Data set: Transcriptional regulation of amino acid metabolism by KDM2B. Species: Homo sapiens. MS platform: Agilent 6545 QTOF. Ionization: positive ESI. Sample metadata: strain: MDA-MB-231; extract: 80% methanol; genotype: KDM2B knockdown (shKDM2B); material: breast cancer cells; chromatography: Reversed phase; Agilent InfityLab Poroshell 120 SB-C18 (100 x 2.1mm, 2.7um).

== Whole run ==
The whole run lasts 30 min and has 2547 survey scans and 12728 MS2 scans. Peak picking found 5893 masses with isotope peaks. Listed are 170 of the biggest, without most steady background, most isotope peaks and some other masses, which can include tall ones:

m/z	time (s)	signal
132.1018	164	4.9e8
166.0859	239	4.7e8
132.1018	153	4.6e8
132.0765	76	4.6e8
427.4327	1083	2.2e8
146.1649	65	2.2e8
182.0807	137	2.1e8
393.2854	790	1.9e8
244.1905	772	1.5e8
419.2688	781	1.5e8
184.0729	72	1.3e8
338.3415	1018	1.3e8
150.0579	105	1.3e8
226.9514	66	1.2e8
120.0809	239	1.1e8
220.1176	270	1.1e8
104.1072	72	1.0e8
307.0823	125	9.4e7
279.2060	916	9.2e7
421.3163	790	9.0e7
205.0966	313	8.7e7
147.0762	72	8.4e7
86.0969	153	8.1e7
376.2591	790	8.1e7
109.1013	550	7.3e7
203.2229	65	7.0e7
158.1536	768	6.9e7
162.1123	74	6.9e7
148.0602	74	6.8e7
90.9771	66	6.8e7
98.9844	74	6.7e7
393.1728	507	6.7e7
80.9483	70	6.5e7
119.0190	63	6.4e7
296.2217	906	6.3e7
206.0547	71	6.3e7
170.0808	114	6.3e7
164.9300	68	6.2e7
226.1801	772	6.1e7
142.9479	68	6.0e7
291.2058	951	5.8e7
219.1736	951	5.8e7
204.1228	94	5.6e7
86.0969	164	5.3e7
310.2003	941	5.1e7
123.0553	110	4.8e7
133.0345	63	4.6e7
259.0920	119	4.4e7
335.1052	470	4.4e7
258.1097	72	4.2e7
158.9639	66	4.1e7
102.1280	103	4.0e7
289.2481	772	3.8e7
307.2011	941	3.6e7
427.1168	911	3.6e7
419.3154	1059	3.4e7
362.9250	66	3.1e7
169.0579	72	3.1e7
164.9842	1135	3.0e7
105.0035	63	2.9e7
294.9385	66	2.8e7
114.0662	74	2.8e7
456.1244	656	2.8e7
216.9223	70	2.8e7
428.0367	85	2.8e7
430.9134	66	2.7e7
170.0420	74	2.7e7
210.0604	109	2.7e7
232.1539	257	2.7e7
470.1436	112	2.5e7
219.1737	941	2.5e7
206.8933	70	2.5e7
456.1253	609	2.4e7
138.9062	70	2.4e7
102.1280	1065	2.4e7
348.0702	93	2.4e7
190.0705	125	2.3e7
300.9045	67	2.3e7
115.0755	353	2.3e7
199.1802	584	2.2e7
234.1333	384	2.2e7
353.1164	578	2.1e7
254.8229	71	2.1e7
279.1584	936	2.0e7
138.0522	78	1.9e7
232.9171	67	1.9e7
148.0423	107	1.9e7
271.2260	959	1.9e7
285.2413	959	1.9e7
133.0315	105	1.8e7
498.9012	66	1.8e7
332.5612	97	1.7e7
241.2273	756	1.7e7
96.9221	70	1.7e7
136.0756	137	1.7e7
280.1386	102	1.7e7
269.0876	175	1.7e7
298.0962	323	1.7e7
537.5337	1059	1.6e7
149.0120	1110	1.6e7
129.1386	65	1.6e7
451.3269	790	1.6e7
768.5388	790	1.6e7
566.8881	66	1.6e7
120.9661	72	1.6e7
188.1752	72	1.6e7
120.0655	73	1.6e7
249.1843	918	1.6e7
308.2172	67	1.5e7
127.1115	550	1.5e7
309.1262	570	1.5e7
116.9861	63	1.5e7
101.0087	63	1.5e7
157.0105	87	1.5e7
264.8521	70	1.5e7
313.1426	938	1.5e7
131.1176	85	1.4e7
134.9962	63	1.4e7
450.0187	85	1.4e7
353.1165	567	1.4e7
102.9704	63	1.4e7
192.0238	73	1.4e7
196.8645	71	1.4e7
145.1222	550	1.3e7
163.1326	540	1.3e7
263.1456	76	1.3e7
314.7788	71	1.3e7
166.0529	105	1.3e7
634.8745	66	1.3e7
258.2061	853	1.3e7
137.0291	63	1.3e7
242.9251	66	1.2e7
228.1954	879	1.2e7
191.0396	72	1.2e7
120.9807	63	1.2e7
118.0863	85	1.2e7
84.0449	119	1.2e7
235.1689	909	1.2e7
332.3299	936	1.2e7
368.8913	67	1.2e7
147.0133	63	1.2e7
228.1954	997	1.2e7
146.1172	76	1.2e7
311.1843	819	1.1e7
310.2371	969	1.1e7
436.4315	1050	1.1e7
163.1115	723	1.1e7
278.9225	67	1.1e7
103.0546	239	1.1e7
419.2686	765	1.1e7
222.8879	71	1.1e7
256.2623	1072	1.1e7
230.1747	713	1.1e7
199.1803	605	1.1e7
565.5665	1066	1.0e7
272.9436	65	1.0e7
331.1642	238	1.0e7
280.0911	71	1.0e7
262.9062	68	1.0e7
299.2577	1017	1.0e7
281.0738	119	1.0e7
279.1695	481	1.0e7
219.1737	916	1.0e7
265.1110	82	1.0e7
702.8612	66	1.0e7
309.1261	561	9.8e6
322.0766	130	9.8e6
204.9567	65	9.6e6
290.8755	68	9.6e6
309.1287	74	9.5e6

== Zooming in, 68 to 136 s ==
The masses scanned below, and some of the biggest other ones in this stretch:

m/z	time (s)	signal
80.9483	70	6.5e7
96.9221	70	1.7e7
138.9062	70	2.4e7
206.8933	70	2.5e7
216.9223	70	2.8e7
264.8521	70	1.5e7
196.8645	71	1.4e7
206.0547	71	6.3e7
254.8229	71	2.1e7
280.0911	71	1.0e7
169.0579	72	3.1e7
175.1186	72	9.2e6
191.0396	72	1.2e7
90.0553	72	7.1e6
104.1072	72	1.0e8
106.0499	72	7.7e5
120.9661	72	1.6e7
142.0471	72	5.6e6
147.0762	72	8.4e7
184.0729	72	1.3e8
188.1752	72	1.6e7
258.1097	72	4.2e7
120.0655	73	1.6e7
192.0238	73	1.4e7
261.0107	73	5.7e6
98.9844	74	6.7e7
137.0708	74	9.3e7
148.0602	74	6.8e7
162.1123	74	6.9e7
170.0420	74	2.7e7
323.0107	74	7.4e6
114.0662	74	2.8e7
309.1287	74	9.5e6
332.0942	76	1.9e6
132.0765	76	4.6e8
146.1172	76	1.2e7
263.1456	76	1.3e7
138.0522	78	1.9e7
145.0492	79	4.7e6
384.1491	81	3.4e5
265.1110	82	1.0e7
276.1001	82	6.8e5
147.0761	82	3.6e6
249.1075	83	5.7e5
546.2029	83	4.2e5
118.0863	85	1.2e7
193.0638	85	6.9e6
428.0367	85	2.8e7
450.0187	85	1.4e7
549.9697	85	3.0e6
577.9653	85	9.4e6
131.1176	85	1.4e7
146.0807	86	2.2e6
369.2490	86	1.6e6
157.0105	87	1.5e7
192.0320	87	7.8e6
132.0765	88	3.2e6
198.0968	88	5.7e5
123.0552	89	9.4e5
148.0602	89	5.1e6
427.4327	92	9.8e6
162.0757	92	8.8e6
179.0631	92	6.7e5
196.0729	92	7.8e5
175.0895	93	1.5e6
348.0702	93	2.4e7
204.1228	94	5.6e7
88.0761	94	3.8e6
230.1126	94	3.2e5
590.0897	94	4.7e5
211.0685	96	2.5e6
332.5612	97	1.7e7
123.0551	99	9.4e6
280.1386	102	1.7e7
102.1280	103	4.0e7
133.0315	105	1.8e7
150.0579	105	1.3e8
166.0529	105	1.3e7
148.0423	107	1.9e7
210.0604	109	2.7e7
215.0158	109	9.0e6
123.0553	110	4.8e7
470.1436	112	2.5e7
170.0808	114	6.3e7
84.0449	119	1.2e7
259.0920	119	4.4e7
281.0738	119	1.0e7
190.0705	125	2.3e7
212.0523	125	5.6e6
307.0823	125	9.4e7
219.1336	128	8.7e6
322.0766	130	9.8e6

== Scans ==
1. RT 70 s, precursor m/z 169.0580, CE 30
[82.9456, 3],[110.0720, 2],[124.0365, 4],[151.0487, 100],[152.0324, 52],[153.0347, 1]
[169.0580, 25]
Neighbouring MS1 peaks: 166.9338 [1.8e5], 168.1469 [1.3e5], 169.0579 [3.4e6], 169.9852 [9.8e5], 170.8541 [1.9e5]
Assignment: [M+Na]+ of C5H10N2O3: Glutamine, NC(=O)CCC(N)C(=O)O. Estimated probability 0.94. Class: Carboxylic acids and derivatives.
Assigned peaks: 151.0487 C5H8N2NaO2+ loss of H2O; 152.0324 C5H7NNaO3+ loss of NH3; 169.0580 C5H10N2NaO3+ precursor
Possible structures for C5H10N2O3 [M+Na]+ (probability): Glutamine, NC(=O)CCC(N)C(=O)O (94%); other (6%)

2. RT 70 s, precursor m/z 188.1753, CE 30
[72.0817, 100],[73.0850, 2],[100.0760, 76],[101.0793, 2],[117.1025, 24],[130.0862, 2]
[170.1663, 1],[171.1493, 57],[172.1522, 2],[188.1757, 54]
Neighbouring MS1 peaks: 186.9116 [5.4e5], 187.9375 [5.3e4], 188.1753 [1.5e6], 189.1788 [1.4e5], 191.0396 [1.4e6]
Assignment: Level 2: N1-Acetylspermidine | C9H21N3O | [M+H]+ | CC(=O)NCCCNCCCCN. Belongs to Organic acids and derivatives > Carboximidic acids and derivatives.
Assigned peaks: 72.0817 C4H10N+ (piece *CCCCN); 100.0760 C5H10NO+ (piece *CCCNC(C)=O); 117.1025 C5H13N2O+ (piece *NCCCNC(C)=O); 170.1663 C9H20N3+ loss of H2O; 171.1493 C9H19N2O+ loss of NH3; 188.1757 C9H22N3O+ precursor

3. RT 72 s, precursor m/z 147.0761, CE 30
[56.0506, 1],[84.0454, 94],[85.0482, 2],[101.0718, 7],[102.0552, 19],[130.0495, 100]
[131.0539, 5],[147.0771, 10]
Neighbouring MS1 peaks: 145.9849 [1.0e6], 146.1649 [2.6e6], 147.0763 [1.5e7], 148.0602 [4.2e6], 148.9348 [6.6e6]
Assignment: Elutes with scan 1, and together they fit one molecule, C5H10N2O3, as [M+Na]+ there and [M+H]+ here. [M+H]+ of C5H10N2O3: Glutamine, NC(=O)CCC(N)C(=O)O. Estimated probability 0.91. Class: Carboxylic acids and derivatives.
Assigned peaks: 84.0454 C4H6NO+ loss of CH5NO2; 101.0718 C4H9N2O+ loss of CH2O2; 102.0552 C4H8NO2+ loss of CH3NO; 130.0495 C5H8NO3+ loss of NH3; 147.0771 C5H11N2O3+ precursor
Possible structures for C5H10N2O3 [M+H]+ (probability): Glutamine, NC(=O)CCC(N)C(=O)O (91%); other (9%)

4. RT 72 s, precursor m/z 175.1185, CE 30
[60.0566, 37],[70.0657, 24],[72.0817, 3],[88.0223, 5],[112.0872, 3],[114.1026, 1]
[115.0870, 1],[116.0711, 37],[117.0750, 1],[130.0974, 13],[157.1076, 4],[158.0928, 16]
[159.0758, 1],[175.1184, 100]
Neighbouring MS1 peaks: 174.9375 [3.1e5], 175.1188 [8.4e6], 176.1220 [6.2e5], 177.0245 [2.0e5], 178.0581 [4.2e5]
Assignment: Arginine, C6H14N4O2, [M+H]+, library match (level 2). SMILES N=C(N)NCCCC(N)C(=O)O. Class: Carboxylic acids and derivatives.
Assigned peaks: 70.0657 C4H8N+; 72.0817 C4H10N+; 112.0872 C5H10N3+ loss of CH5NO2; 114.1026 C5H12N3+ loss of CH3NO2; 115.0870 C5H11N2O+ loss of CH4N2O; 116.0711 C5H10NO2+ (piece *CCCC(N)C(=O)O); 130.0974 C5H12N3O+ loss of CH3NO; 158.0928 C6H12N3O2+ loss of NH3; 175.1184 C6H15N4O2+ precursor

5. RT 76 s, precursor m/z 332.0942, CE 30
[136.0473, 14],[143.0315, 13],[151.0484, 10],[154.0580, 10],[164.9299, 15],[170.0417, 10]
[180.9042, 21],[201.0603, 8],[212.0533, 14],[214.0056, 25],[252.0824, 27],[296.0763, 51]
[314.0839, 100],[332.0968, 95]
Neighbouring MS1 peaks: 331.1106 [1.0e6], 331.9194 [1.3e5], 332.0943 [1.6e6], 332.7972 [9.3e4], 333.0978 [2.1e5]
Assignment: Likely formula C11H19NO9 ([M+Na]+, ion C11H19NNaO9+).

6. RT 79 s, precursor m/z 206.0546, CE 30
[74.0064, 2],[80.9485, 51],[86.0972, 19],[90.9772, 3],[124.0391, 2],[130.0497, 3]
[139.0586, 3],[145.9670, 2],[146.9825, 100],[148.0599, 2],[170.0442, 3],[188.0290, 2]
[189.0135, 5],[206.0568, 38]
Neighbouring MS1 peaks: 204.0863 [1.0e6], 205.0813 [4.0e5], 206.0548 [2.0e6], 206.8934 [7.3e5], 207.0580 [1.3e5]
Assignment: [M+Na]+ of C5H14NO4P, probably Phosphocholine, C[N+](C)(C)CCOP(=O)([O-])O. Estimated probability 0.72. Class: Organic phosphoric acids and derivatives.
Assigned peaks: 86.0972 C5H12N+; 146.9825 C2H5NaO4P+ loss of C3H9N; 206.0568 C5H14NNaO4P+ precursor
Possible structures for C5H14NO4P [M+Na]+ (probability): Phosphocholine, C[N+](C)(C)CCOP(=O)([O-])O (72%); other (28%)

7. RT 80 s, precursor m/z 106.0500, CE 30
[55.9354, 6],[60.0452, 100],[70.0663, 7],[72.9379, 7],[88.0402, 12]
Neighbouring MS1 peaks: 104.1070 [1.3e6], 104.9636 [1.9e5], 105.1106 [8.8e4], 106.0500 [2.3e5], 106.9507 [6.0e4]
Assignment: [M+H]+ of C3H7NO3: SERINE, NC(CO)C(=O)O. Estimated probability 0.91. Class: Carboxylic acids and derivatives.
Assigned peaks: 60.0452 C2H6NO+ loss of CH2O2; 88.0402 C3H6NO2+ loss of H2O
Possible structures for C3H7NO3 [M+H]+ (probability): SERINE, NC(CO)C(=O)O (91%); other (9%)

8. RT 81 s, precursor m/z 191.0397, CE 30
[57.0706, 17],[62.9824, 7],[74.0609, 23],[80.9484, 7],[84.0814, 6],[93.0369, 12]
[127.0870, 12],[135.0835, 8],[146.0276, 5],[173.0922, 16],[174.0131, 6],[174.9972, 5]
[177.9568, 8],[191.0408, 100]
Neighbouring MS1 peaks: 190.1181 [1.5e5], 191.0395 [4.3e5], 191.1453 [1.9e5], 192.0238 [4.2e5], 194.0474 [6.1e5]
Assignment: Appears at about the same time as scan 1, and the two masses fit one molecule, C5H10N2O3, as [M+Na]+ there and [M+2Na-H]+ here. Going by this scan only: Low-mass fragments fit 57.0706 C4H9+.

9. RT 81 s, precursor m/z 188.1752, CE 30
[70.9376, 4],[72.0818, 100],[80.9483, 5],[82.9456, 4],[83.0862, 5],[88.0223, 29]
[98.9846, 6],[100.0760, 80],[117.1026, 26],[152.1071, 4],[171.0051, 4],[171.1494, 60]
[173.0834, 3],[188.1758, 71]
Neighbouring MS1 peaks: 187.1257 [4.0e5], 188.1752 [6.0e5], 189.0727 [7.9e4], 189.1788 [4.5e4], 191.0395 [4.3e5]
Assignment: [M+H]+ of C9H21N3O; best candidate, uncertain: N1-Acetylspermidine, CC(=O)NCCCNCCCCN. Estimated probability 0.68. Class: Carboximidic acids and derivatives.
Assigned peaks: 72.0818 C4H10N+; 83.0862 C6H11+; 100.0760 C5H10NO+ loss of C4H12N2; 117.1026 C5H13N2O+ loss of C4H9N; 171.1494 C9H19N2O+ loss of NH3; 188.1758 C9H22N3O+ precursor
Possible structures for C9H21N3O [M+H]+ (probability): N1-Acetylspermidine, CC(=O)NCCCNCCCCN (68%); other (32%)

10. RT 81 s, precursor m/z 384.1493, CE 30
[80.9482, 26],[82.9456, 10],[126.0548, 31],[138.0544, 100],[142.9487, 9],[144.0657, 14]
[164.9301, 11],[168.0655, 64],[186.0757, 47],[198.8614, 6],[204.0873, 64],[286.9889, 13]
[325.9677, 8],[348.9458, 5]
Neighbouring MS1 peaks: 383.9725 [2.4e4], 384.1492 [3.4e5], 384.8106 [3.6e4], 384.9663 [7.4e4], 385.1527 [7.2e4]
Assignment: Composition C14H26NO11+; not identified further. Another ion of the same compound would help confirm this.

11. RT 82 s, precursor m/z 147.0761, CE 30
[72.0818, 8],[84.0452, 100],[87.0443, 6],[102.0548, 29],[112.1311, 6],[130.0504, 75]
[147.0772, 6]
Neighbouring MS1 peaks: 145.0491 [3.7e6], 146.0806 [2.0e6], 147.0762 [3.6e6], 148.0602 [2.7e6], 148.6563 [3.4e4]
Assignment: [M+H]+ of C5H10N2O3: Glutamine, NC(=O)CCC(N)C(=O)O. Estimated probability 0.91. Class: Carboxylic acids and derivatives.
Assigned peaks: 72.0818 C4H10N+ loss of CHNO3; 84.0452 C4H6NO+ loss of CH5NO2; 87.0443 C4H7O2+ loss of CH4N2O; 102.0548 C4H8NO2+ loss of CH3NO; 130.0504 C5H8NO3+ loss of NH3; 147.0772 C5H11N2O3+ precursor
Possible structures for C5H10N2O3 [M+H]+ (probability): Glutamine, NC(=O)CCC(N)C(=O)O (91%); other (9%)

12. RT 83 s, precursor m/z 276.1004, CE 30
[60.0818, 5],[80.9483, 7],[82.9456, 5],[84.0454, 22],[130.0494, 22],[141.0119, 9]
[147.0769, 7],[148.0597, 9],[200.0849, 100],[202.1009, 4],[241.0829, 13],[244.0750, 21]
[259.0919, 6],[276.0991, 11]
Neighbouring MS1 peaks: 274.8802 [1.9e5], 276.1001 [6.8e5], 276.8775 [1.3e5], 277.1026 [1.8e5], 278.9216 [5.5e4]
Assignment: Losses from the precursor: CH4O to 244.0750. Low-mass fragments fit 147.0769 C5H11N2O3+.

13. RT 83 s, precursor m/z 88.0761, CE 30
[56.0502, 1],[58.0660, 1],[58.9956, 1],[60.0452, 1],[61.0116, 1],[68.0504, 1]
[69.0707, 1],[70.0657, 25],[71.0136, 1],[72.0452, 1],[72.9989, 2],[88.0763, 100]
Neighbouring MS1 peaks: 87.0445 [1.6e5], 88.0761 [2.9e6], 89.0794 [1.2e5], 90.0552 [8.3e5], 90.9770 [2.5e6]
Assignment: Losses from the precursor: H2O to 70.0657. Low-mass fragments fit 70.0657 C4H8N+. Often a marker: 70.0657 (proline immonium); isomers are possible.

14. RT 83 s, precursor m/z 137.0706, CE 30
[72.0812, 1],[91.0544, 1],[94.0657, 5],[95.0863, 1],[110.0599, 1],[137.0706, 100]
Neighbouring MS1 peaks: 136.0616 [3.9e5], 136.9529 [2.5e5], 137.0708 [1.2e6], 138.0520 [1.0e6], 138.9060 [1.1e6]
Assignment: Composition C7H9N2O+; not identified further. Estimated probability 1.00.
Assigned peaks: 94.0657 C6H8N+ loss of HNCO; 110.0599 C6H8NO+ loss of HCN; 137.0706 C7H9N2O+ precursor

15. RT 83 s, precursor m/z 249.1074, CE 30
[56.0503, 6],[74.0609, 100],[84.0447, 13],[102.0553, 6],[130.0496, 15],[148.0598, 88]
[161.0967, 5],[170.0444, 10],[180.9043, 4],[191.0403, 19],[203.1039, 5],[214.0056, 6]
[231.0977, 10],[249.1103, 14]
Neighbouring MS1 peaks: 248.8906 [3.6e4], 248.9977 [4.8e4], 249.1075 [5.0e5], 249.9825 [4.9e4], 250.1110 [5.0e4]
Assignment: Tentatively Thr-Glu, CC(O)C(N)C(=O)NC(CCC(=O)O)C(=O)O or a related isomer (C9H16N2O6, [M+H]+). Estimated probability 0.69. Class: Carboxylic acids and derivatives.
Assigned peaks: 56.0503 C3H6N+; 74.0609 C3H8NO+; 84.0447 C4H6NO+; 102.0553 C4H8NO2+; 130.0496 C5H8NO3+; 170.0444 C7H8NO4+; 203.1039 C8H15N2O4+ loss of CH2O2; 231.0977 C9H15N2O5+ loss of H2O; 249.1103 C9H17N2O6+ precursor

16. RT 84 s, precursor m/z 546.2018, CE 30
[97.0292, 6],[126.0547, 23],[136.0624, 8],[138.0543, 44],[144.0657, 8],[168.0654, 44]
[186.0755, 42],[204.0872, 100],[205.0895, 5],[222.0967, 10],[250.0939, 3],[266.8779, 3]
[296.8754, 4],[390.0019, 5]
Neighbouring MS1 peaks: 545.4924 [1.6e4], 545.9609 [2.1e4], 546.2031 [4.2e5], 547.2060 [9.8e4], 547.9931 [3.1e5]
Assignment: Tentatively beta-Galp-(1->4)-Glcp-(1->3)-GalpNAc, CC(=O)NC1C(O)OC(CO)C(O)C1OC1OC(CO)C(OC2OC(CO)C(O)C(O)C2O)C(O)C1O or a related isomer (C20H35NO16, [M+H]+). Estimated probability 0.52. Class: Organooxygen compounds.
Assigned peaks: 97.0292 C5H5O2+; 126.0547 C6H8NO2+; 144.0657 C6H10NO3+; 168.0654 C8H10NO3+; 204.0872 C8H14NO5+

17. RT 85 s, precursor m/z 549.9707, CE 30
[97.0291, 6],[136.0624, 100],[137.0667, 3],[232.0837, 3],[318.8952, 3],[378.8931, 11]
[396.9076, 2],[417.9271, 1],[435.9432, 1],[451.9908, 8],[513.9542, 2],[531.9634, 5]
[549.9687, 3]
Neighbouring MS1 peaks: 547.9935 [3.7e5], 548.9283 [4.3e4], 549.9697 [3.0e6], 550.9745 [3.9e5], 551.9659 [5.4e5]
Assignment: Low-mass fragments fit 136.0624 C5H6N5+, 97.0291 C5H5O2+. Often a marker: 136.0624 (protonated adenine); isomers are possible.

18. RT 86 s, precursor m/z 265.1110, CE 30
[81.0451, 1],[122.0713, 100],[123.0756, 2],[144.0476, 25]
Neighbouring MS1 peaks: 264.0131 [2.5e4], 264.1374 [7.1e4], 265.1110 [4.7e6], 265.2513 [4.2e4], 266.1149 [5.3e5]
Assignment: Composition C12H17N4OS+; not identified further. Estimated probability 1.00. Class: Diazines.
Assigned peaks: 122.0713 C6H8N3+; 144.0476 C6H10NOS+

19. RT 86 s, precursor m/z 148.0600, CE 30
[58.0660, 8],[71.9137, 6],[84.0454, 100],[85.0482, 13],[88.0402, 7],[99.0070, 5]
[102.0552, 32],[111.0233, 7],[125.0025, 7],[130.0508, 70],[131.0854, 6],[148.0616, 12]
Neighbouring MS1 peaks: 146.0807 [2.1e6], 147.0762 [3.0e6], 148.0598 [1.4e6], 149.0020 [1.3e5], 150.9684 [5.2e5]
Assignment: [M+H]+ of C5H9NO4, probably glutamic acid, NC(CCC(=O)O)C(=O)O. Estimated probability 0.78. Class: Carboxylic acids and derivatives.
Assigned peaks: 58.0660 C3H8N+ loss of C2H2O4; 84.0454 C4H6NO+ loss of CH2O2 + H2O; 88.0402 C3H6NO2+ loss of C2H4O2; 102.0552 C4H8NO2+ loss of CH2O2; 130.0508 C5H8NO3+ loss of H2O; 148.0616 C5H10NO4+ precursor
Possible structures for C5H9NO4 [M+H]+ (probability): glutamic acid, NC(CCC(=O)O)C(=O)O (78%); other (22%)

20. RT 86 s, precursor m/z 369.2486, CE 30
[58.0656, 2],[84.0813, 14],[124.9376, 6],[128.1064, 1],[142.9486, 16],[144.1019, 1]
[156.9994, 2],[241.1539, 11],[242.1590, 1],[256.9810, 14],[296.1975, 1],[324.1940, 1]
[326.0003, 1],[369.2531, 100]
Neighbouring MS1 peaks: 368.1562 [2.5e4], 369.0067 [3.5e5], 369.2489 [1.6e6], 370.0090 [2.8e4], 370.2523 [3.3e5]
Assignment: Low-mass fragments fit 144.1019 C7H14NO2+, 84.0813 C5H10N+, 58.0656 C3H8N+. Often a marker: 84.0813 (lysine or pipecolate immonium); isomers are possible.

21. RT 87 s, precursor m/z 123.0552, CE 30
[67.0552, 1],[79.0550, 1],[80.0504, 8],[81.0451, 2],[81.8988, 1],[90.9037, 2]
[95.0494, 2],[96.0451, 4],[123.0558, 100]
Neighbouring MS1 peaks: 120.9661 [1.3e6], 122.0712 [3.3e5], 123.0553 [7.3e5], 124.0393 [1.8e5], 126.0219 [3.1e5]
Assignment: Likely Nicotinamide, NC(=O)c1cccnc1 or a close isomer (C6H6N2O, [M+H]+). Estimated probability 0.73. Class: Pyridines and derivatives.
Assigned peaks: 67.0552 C5H7+ loss of CN2O; 80.0504 C5H6N+ loss of HNCO; 81.0451 C4H5N2+ loss of C2H2O; 96.0451 C5H6NO+ loss of HCN; 123.0558 C6H7N2O+ precursor
Possible structures for C6H6N2O [M+H]+ (probability): Nicotinamide, NC(=O)c1cccnc1 (44%); other (56%)

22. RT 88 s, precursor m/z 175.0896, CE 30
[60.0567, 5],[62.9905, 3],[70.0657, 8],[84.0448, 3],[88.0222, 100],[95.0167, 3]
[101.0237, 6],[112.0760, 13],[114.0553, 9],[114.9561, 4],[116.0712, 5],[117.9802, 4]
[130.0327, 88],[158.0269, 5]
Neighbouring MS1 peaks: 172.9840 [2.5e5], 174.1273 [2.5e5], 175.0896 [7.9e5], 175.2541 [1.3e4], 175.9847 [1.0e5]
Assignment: Likely formula C7H14N2OS ([M+H]+, ion C7H15N2OS+). Estimated probability 0.87.
Assigned peaks: 70.0657 C4H8N+; 88.0222 C3H6NS+ loss of C4H9NO; 112.0760 C6H10NO+ loss of CH5NS; 130.0327 C5H8NOS+ loss of C2H7N
Possible structures for C7H14N2OS [M+H]+ (probability): N,N-dimethylmorpholine-4-carbothioamide, CN(C)C(=S)N1CCOCC1 (36%); other (64%)

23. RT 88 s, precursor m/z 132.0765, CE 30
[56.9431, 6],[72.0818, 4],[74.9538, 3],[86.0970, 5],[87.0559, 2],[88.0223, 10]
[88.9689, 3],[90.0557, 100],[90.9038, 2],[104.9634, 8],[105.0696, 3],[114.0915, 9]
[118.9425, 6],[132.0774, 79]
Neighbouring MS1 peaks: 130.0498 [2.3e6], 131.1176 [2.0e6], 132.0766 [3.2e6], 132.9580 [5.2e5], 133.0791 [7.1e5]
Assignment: Low-mass fragments fit 90.0557 C3H8NO2+.

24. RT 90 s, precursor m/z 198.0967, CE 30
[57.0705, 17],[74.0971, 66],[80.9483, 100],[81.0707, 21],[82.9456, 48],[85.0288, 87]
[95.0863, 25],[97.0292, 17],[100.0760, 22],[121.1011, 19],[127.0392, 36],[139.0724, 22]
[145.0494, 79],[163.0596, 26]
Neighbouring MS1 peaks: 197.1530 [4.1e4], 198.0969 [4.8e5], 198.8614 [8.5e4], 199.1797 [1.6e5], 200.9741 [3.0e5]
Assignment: Ion formula probably C6H16NO6+. Estimated probability 0.62.
Assigned peaks: 57.0705 C4H9+; 74.0971 C4H12N+; 85.0288 C4H5O2+; 97.0292 C5H5O2+; 100.0760 C5H10NO+; 127.0392 C6H7O3+; 145.0494 C6H9O4+ loss of 2 H2O + NH3

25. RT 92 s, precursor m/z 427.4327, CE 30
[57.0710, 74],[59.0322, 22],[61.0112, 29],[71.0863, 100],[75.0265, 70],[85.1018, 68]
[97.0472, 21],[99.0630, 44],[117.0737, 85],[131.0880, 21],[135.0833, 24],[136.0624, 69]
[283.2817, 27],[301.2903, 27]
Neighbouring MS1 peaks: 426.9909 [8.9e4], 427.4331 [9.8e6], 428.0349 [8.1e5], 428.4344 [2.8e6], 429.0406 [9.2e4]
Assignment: Low-mass fragments fit 136.0624 C5H6N5+, 85.1018 C6H13+. Often a marker: 136.0624 (protonated adenine); isomers are possible.

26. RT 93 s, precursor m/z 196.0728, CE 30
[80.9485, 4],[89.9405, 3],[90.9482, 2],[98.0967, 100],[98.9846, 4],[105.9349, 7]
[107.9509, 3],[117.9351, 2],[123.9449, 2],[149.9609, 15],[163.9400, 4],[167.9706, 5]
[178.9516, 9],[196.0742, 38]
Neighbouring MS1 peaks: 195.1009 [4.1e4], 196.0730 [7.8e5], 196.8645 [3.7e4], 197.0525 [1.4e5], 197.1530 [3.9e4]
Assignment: Ion formula probably C6H15NO4P+. Estimated probability 0.51.
Assigned peaks: 98.0967 C6H12N+ loss of H3PO4; 196.0742 C6H15NO4P+ precursor
Possible structures for C6H14NO4P [M+H]+ (probability): 2-(cyclobutylamino)ethyl dihydrogen phosphate, O=P(O)(O)OCCNC1CCC1 (16%); piperidin-4-ylmethyl dihydrogen phosphate, O=P(O)(O)OCC1CCNCC1 (6%); other (78%)

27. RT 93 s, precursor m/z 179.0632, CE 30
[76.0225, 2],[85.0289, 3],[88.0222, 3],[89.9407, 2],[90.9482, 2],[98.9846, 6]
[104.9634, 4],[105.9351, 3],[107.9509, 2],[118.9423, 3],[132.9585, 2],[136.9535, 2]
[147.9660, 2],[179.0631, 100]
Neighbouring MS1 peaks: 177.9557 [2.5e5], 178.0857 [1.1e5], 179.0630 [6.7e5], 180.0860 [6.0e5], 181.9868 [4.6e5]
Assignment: No confident match or formula.

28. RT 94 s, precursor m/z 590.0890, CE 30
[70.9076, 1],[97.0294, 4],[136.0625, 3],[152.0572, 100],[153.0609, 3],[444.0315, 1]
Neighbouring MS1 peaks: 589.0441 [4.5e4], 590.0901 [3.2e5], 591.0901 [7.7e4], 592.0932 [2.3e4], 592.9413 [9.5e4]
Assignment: Likely GDP-L-fucose, CC1OC(OP(=O)(O)OP(=O)(O)OCC2OC(n3cnc4c(=O)[nH]c(N)nc43)C(O)C2O)C(O)C(O)C1O or a close isomer (C16H25N5O15P2, [M+H]+). Estimated probability 0.74. Class: Purine nucleotides.
Assigned peaks: 152.0572 C5H6N5O+

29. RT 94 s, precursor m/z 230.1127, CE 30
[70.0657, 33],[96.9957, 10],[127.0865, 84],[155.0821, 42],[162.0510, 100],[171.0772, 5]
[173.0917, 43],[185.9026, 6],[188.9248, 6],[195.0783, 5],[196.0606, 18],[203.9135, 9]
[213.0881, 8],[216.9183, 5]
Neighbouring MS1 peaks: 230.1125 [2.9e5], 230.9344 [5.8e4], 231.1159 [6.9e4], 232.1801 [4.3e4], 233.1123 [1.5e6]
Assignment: Tentatively Gly-Pro-Gly, NCC(=O)N1CCCC1C(=O)NCC(=O)O or a related isomer (C9H15N3O4, [M+H]+). Estimated probability 0.67. Class: Carboxylic acids and derivatives.
Assigned peaks: 70.0657 C4H8N+; 127.0865 C6H11N2O+; 155.0821 C7H11N2O2+ loss of C2H5NO2; 162.0510 C4H8N3O4+ loss of C5H8; 171.0772 C7H11N2O3+ loss of C2H5NO; 173.0917 C7H13N2O3+ loss of C2H3NO; 213.0881 C9H13N2O4+ loss of NH3

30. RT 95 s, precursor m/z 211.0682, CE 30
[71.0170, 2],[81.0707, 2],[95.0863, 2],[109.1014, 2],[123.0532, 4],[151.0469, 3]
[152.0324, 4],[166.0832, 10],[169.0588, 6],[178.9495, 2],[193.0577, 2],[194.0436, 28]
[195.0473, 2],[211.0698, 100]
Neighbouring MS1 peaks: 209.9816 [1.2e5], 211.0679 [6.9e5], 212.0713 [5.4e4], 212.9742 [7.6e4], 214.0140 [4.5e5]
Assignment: [M+Na]+ of C7H12N2O4, probably Aceglutamide, CC(=O)NC(CCC(N)=O)C(=O)O. Estimated probability 0.90. Class: Carboxylic acids and derivatives.
Assigned peaks: 81.0707 C6H9+; 95.0863 C7H11+; 123.0532 C4H8N2NaO+ loss of C3H4O3; 152.0324 C5H7NNaO3+ loss of C2H5NO; 169.0588 C5H10N2NaO3+ loss of C2H2O; 194.0436 C7H9NNaO4+ loss of NH3; 211.0698 C7H12N2NaO4+ precursor
Possible structures for C7H12N2O4 [M+Na]+ (probability): Aceglutamide, CC(=O)NC(CCC(N)=O)C(=O)O (90%); other (10%)

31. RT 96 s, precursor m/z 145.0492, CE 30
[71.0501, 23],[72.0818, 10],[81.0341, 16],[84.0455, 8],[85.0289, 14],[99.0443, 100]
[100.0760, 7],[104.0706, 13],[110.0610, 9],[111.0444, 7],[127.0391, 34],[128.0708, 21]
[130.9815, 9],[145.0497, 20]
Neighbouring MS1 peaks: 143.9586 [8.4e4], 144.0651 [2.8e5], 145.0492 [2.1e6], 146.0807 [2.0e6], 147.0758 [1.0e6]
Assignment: Composition C6H9O4+; not identified further. Estimated probability 1.00.
Assigned peaks: 71.0501 C4H7O+ loss of C2H2O3; 81.0341 C5H5O+ loss of CH2O2 + H2O; 85.0289 C4H5O2+ loss of C2H4O2; 99.0443 C5H7O2+ loss of CH2O2; 127.0391 C6H7O3+ loss of H2O; 145.0497 C6H9O4+ precursor

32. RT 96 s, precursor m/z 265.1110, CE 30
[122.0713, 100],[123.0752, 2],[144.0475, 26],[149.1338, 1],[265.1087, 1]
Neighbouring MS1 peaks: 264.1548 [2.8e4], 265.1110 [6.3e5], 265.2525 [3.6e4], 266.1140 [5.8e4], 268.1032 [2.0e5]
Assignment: Composition C12H17N4OS+; not identified further. Estimated probability 1.00. Class: Diazines.
Assigned peaks: 122.0713 C6H8N3+; 144.0475 C6H10NOS+

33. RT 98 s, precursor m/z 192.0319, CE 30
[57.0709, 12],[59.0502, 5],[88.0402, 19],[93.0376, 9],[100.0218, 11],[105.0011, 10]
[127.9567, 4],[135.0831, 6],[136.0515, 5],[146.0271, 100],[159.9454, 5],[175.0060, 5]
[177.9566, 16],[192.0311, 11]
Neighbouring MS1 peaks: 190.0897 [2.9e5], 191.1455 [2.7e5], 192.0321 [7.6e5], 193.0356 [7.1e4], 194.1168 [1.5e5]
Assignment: Likely formula C6H9NO4S ([M+H]+, ion C6H10NO4S+). Estimated probability 0.94. Class: Carboxylic acids and derivatives.
Assigned peaks: 57.0709 C4H9+; 59.0502 C3H7O+; 88.0402 C3H6NO2+; 93.0376 C3H9OS+ loss of C3HNO3; 100.0218 C4H6NS+ loss of C2H4O4; 105.0011 C3H5O2S+ loss of C3H5NO2; 146.0271 C5H8NO2S+ loss of CH2O2; 175.0060 C6H7O4S+ loss of NH3; 192.0311 C6H10NO4S+ precursor
Possible structures for C6H9NO4S [M+H]+ (probability): 2-methyl-1,3-thiazolidine-2,4-dicarboxylic acid, CC1(C(=O)O)NC(C(=O)O)CS1 (29%); thiomorpholine-3,5-dicarboxylic acid, O=C(O)C1CSCC(C(=O)O)N1 (6%); 2-(carboxymethyl)-1,3-thiazolidine-4-carboxylic acid, O=C(O)CC1NC(C(=O)O)CS1 (6%); other (59%)

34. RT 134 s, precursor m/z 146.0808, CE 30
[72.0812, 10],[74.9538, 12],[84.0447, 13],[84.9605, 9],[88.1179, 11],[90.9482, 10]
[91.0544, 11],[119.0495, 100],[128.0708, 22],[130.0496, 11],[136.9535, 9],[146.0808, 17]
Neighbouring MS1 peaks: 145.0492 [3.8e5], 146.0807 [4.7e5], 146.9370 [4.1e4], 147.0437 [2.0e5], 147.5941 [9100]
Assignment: Likely formula C6H11NO3 ([M+H]+, ion C6H12NO3+). Some main peaks are unassigned, so the spectrum may be mixed.

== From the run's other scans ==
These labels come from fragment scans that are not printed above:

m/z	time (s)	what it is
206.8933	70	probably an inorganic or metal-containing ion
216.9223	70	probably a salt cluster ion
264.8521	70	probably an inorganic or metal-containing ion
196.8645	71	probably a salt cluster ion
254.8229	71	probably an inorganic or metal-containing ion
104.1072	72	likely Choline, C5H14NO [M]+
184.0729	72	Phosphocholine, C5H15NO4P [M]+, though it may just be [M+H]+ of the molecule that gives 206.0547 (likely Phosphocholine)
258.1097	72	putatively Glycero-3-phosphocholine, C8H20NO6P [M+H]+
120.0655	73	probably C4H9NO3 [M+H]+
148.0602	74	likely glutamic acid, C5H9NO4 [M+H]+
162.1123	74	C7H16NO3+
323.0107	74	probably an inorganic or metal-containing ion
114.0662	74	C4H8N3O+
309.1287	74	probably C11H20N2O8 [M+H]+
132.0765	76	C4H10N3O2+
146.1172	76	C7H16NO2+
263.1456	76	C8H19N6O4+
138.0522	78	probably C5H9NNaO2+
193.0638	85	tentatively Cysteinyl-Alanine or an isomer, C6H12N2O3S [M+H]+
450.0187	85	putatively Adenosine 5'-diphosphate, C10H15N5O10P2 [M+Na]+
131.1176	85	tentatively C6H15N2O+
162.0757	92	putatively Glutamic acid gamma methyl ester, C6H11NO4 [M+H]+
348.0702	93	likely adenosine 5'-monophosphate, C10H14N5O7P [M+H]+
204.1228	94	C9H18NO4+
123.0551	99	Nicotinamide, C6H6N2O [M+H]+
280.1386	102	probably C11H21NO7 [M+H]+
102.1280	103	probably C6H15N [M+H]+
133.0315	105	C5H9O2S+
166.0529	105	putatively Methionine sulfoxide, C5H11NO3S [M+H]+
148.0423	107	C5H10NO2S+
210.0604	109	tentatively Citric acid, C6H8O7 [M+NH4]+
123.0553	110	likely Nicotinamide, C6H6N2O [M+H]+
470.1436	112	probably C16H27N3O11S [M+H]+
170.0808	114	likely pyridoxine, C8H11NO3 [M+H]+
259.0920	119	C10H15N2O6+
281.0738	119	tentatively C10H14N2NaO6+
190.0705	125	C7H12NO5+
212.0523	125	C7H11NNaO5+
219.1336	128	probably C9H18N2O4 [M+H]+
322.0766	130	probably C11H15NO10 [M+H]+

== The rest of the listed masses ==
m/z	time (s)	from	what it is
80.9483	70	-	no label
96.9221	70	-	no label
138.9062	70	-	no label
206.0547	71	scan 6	likely Phosphocholine, C5H14NO4P [M+Na]+
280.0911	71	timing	probably [M+Na]+ of the molecule that gives 258.1097 (putatively Glycero-3-phosphocholine)
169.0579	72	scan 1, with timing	probably [M+Na]+ of the molecule that gives 147.0762 (Glutamine)
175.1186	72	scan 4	putatively Arginine, C6H14N4O2 [M+H]+
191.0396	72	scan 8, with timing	probably [M+2Na-H]+ of the molecule that gives 147.0762 (Glutamine)
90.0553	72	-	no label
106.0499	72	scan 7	SERINE, C3H7NO3 [M+H]+
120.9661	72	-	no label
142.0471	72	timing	probably [M+Na]+ of the molecule that gives 120.0655 (C4H9NO3)
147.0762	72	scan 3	Glutamine, C5H10N2O3 [M+H]+
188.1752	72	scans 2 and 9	putatively N1-Acetylspermidine, C9H21N3O [M+H]+
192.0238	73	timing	probably [M+2Na-H]+ of the molecule that gives 148.0602 (likely glutamic acid)
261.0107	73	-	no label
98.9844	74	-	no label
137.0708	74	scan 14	C7H9N2O+
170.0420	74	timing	probably [M+Na]+ of the molecule that gives 148.0602 (likely glutamic acid)
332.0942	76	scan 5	probably C11H19NO9 [M+Na]+
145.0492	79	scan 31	C6H9O4+
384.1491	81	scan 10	probably C14H26NO11+
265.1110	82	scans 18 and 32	C12H17N4OS+
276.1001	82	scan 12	no label
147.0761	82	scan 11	Glutamine, C5H10N2O3 [M+H]+
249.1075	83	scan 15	tentatively Thr-Glu or an isomer, C9H16N2O6 [M+H]+
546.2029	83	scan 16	tentatively beta-Galp-(1->4)-Glcp-(1->3)-GalpNAc or an isomer, C20H35NO16 [M+H]+
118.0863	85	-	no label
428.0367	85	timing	probably [M+H]+ of the molecule that gives 450.0187 (putatively Adenosine 5'-diphosphate)
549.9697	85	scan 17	no label
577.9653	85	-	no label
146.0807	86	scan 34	probably C6H11NO3 [M+H]+ (the spectrum may be mixed)
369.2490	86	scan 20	no label
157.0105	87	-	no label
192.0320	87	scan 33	probably C6H9NO4S [M+H]+
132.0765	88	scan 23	no label
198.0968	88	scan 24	tentatively C6H16NO6+
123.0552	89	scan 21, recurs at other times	likely Nicotinamide or an isomer, C6H6N2O [M+H]+ (perhaps background, or a peak's tail)
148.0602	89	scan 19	likely glutamic acid, C5H9NO4 [M+H]+
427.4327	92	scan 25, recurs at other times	no label (perhaps background, or a peak's tail)
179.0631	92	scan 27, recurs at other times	no label (perhaps background, or a peak's tail)
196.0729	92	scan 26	tentatively C6H15NO4P+
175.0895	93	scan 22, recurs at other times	probably C7H14N2OS [M+H]+ (perhaps background, or a peak's tail)
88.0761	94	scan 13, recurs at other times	no label (perhaps background, or a peak's tail)
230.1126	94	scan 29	tentatively Gly-Pro-Gly or an isomer, C9H15N3O4 [M+H]+
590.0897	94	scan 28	likely GDP-L-fucose or an isomer, C16H25N5O15P2 [M+H]+
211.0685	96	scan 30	likely Aceglutamide, C7H12N2O4 [M+Na]+
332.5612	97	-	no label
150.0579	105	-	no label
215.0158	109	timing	probably [M+Na]+ of the molecule that gives 210.0604 (tentatively Citric acid)
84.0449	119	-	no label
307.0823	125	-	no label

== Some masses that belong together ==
- At 72 s, 3 masses probably come from one molecule, Glutamine (C5H10N2O3): 147.0762 [M+H]+, 169.0579 [M+Na]+ and 191.0396 [M+2Na-H]+.
- At 72 s, 2 masses probably come from one molecule, putatively Glycero-3-phosphocholine (C8H20NO6P): 258.1097 [M+H]+ and 280.0911 [M+Na]+.
- At 73 s, 2 masses probably come from one molecule, C4H9NO3: 120.0655 [M+H]+ and 142.0471 [M+Na]+.
- At 74 s, 3 masses probably come from one molecule, likely glutamic acid (C5H9NO4): 148.0602 [M+H]+, 170.0420 [M+Na]+ and 192.0238 [M+2Na-H]+.
- At 85 s, 2 masses probably come from one molecule, putatively Adenosine 5'-diphosphate (C10H15N5O10P2): 450.0187 [M+Na]+ and 428.0367 [M+H]+.
- At 109 s, 2 masses probably come from one molecule, tentatively Citric acid (C6H8O7): 210.0604 [M+NH4]+ and 215.0158 [M+Na]+.